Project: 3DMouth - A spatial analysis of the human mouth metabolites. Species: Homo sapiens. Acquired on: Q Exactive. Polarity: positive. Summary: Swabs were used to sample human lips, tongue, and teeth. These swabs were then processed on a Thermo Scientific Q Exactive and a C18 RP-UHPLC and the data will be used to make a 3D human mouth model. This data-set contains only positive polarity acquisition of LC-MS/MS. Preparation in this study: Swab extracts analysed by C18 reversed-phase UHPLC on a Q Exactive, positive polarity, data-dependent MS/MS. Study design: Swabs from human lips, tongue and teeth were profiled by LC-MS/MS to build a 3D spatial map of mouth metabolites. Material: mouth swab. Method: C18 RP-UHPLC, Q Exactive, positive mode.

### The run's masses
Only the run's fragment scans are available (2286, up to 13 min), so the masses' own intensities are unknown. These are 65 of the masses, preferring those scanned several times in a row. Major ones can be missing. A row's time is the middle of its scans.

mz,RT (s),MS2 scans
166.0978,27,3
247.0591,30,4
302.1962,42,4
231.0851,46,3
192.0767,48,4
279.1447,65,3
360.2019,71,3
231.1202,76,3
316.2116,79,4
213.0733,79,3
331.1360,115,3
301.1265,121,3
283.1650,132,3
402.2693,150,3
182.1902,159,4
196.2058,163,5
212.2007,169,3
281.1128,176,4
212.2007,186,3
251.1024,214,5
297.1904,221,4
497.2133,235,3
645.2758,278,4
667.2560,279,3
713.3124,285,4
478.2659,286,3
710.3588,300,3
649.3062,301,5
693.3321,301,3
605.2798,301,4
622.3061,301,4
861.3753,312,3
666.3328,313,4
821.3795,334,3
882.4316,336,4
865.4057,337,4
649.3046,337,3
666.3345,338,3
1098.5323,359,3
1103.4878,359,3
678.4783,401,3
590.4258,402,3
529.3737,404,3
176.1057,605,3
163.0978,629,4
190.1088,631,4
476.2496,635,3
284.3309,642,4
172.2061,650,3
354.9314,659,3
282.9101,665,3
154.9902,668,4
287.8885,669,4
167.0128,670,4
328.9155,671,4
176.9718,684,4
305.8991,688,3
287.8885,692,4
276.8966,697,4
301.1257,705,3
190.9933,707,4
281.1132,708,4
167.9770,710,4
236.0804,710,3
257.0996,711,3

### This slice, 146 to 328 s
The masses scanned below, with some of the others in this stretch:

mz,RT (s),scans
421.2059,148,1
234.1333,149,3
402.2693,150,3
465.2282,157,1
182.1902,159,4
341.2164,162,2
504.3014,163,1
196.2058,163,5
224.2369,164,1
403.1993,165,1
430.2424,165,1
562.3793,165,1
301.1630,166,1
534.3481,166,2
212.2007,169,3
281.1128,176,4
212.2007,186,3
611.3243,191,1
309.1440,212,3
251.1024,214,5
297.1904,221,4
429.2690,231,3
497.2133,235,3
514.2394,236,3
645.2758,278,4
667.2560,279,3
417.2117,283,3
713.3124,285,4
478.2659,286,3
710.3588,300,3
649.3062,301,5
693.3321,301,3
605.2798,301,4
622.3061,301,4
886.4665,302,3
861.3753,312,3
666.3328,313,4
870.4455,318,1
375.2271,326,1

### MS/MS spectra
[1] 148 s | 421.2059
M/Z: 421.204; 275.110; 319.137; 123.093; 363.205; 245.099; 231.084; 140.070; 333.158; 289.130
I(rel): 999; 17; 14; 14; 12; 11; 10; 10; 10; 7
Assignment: Ion C17H34NaO10+, likely [M+Na]+ of C17H34O10; structure open. This ion alone may not settle the call. Confidence 0.91.
Peak assignments:
m/z 231.084 C8H16NaO6+
m/z 245.099 C9H18NaO6+
m/z 275.110 C10H20NaO7+
m/z 333.158 C15H25O8+
m/z 363.205 C17H31O8+
m/z 421.204 C17H34NaO10+ precursor

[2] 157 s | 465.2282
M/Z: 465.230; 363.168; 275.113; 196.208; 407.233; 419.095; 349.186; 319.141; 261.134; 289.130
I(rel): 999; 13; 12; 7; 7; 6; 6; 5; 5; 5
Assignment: Ion C19H38NaO11+, likely [M+Na]+ of C19H38O11; structure open. Confidence 0.90. Likely class: Carboxylic acids and derivatives. This ion alone may not settle the call.
Peak assignments:
m/z 261.134 C12H21O6+
m/z 275.113 C10H20NaO7+
m/z 363.168 C16H27O9+
m/z 465.230 C19H38NaO11+ precursor

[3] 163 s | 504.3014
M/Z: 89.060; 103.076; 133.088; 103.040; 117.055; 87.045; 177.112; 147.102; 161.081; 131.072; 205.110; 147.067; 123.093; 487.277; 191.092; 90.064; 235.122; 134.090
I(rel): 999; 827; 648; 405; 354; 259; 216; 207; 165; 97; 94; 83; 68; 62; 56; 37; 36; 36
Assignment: Ion C21H46NO12+, likely [M+NH4]+ of C21H42O12; structure open. Confidence 0.72. Likely class: Carboxylic acids and derivatives.
Peak assignments:
m/z 87.045 C4H7O2+
m/z 89.060 C4H9O2+
m/z 103.040 C4H7O3+
m/z 103.076 C5H11O2+
m/z 117.055 C5H9O3+
m/z 131.072 C6H11O3+
m/z 147.067 C6H11O4+
m/z 147.102 C7H15O3+
m/z 161.081 C7H13O4+
m/z 177.112 C8H17O4+
m/z 191.092 C8H15O5+
m/z 487.277 C21H43O12+
Structure candidates for C21H42O12 [M+NH4]+, most likely first:
0.21 COC(=O)COCCOCCOCCOCCOCCOCCOCCOCCOCCO
0.79 none of these

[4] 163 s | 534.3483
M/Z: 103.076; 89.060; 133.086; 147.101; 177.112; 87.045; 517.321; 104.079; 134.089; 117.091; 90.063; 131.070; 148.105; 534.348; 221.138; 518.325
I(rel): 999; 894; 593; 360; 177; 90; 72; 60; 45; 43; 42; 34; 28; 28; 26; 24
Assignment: Likely COCCOCCOCCOCCOCCOCCOCCOCCOCCOCCOCCO (C23H48O12, [M+NH4]+). Confidence 0.77. Likely class: Organooxygen compounds.
Peak assignments:
m/z 87.045 C4H7O2+
m/z 89.060 C4H9O2+
m/z 103.076 C5H11O2+ from *CCOCCOC
m/z 117.091 C6H13O2+
m/z 147.101 C7H15O3+ from *CCOCCOCCOC
m/z 177.112 C8H17O4+
m/z 517.321 C23H49O12+
m/z 534.348 C23H52NO12+ precursor
Structure candidates for C23H48O12 [M+NH4]+, most likely first:
0.77 COCCOCCOCCOCCOCCOCCOCCOCCOCCOCCOCCO
0.23 none of these

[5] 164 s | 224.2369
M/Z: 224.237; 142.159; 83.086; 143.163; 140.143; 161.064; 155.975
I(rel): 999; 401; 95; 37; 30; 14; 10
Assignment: Ion C15H30N+, likely [M+H]+ of C15H29N; structure open. Confidence 0.81. Likely class: Organonitrogen compounds.
Peak assignments:
m/z 83.086 C6H11+
m/z 140.143 C9H18N+
m/z 142.159 C9H20N+
m/z 224.237 C15H30N+ precursor

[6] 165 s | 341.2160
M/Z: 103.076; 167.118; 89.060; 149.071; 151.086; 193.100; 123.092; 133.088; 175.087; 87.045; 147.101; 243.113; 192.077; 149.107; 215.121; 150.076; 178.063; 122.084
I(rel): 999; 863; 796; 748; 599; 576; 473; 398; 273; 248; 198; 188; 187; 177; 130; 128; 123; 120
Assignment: Ion C15H33O8+, likely [M+H]+ of C15H32O8; structure open. Some main peaks are unassigned, so the spectrum may be mixed.

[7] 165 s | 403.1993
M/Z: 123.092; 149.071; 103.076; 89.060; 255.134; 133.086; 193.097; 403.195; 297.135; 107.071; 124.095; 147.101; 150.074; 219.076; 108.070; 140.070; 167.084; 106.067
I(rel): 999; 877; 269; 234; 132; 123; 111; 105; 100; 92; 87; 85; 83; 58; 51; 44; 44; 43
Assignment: Low-mass fragments fit 107.071 C4H11O3+, 89.060 C4H9O2+. Possible markers: 89.060 (polyethylene glycol unit).

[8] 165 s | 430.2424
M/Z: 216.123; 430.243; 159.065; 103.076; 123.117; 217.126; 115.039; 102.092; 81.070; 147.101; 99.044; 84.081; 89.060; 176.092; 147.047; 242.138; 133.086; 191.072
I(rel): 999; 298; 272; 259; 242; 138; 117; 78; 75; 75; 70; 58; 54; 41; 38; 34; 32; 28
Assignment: Ion C21H36NO8+, likely [M+H]+ of C21H35NO8; structure open. Confidence 0.76.
Peak assignments:
m/z 81.070 C6H9+
m/z 84.081 C5H10N+
m/z 89.060 C4H9O2+
m/z 99.044 C5H7O2+
m/z 102.092 C5H12NO+
m/z 103.076 C5H11O2+
m/z 115.039 C5H7O3+
m/z 123.117 C9H15+
m/z 147.101 C7H15O3+
m/z 159.065 C7H11O4+
m/z 176.092 C7H14NO4+
m/z 216.123 C10H18NO4+
m/z 430.243 C21H36NO8+ precursor
Structure candidates for C21H35NO8 [M+H]+, most likely first:
0.11 COC(=O)CCC(=O)OCCN1C(C)(C)CC(OC(=O)CCC(=O)OC)CC1(C)C
0.03 CC1(C)CC(OC(=O)CCCC(=O)O)CC(C)(C)N1CCOC(=O)CCCC(=O)O (in silico)
0.86 none of these

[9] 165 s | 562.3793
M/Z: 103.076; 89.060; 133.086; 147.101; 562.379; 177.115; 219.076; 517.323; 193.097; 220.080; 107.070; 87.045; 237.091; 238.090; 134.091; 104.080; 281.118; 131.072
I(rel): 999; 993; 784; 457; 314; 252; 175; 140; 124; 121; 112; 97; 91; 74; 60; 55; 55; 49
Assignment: Ion formula probably C25H56NO12+. Confidence 0.70.
Peak assignments:
m/z 87.045 C4H7O2+
m/z 89.060 C4H9O2+
m/z 103.076 C5H11O2+
m/z 107.070 C4H11O3+
m/z 131.072 C6H11O3+
m/z 147.101 C7H15O3+
m/z 237.091 C16H13O2+
m/z 517.323 C23H49O12+
m/z 562.379 C25H56NO12+ precursor

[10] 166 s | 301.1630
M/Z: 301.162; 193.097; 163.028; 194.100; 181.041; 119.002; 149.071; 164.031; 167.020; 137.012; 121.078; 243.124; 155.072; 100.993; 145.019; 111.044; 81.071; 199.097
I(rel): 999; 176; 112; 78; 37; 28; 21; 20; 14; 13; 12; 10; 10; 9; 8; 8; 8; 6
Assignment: Ion formula C13H26NaO6+; adduct and structure open. This ion alone may not settle the call.

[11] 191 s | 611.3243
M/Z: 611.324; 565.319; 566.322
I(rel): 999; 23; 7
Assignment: Ion C26H52NaO14+, likely [M+Na]+ of C26H52O14; structure open. Confidence 0.92. Likely class: Carboxylic acids and derivatives. This ion alone may not settle the call.
Peak assignments:
m/z 565.319 C25H50NaO12+
m/z 611.324 C26H52NaO14+ precursor

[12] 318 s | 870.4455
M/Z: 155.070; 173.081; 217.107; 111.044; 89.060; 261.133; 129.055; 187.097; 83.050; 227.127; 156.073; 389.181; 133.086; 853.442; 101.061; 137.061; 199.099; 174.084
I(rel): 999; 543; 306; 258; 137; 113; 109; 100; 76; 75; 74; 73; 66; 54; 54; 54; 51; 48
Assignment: Low-mass fragments fit 101.061 C5H9O2+, 89.060 C4H9O2+.

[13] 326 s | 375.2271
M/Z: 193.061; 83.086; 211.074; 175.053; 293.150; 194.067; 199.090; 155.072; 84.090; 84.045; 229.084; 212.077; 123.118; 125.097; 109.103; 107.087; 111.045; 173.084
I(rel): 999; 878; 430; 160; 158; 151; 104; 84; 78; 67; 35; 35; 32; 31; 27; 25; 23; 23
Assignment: Low-mass fragments fit 84.045 C4H6NO+, 83.086 C6H11+.

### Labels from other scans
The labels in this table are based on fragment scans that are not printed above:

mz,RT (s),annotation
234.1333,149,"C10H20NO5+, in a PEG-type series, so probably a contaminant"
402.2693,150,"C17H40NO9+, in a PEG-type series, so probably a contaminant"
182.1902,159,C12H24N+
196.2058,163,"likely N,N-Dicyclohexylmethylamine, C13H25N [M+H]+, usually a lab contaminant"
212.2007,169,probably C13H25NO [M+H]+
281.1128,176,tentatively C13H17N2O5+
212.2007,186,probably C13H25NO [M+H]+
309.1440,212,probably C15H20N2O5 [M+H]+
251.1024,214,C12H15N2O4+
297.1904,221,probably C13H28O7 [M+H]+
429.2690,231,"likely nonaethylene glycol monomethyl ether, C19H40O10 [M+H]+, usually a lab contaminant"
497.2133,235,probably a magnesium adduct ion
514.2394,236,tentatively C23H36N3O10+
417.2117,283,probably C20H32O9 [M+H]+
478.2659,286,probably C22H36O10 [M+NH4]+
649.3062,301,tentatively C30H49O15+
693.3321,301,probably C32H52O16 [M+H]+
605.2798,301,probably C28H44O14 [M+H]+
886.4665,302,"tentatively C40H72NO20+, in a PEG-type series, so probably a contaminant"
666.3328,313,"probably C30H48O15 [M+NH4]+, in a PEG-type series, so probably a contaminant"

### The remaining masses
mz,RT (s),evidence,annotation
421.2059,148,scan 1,probably C17H34O10 [M+Na]+
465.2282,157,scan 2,probably C19H38O11 [M+Na]+
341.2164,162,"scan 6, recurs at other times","probably C15H32O8 [M+H]+ (the spectrum may be mixed) (perhaps background, or a peak's tail)"
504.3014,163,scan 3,probably C21H42O12 [M+NH4]+
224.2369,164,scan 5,probably C15H29N [M+H]+
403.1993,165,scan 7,unassigned
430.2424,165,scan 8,probably C21H35NO8 [M+H]+
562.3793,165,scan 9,"tentatively C25H56NO12+, in a PEG-type series, so probably a contaminant"
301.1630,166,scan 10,probably C13H26NaO6+
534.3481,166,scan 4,"likely COCCOCCOCCOCCOCCOCCOCCOCCOCCOCCOCCO, C23H48O12 [M+NH4]+, usually a lab contaminant"
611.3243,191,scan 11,probably C26H52O14 [M+Na]+
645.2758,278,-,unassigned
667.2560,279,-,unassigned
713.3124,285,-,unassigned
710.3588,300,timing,probably [M+NH4]+ of the molecule that gives 693.3321 (C32H52O16)
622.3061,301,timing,probably [M+NH4]+ of the molecule that gives 605.2798 (C28H44O14)
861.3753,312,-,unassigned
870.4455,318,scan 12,unassigned
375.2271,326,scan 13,unassigned

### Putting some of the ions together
- At 301 s, 2 masses probably come from one molecule, C32H52O16: 693.3321 [M+H]+ and 710.3588 [M+NH4]+.
- At 301 s, 2 masses probably come from one molecule, C28H44O14: 605.2798 [M+H]+ and 622.3061 [M+NH4]+.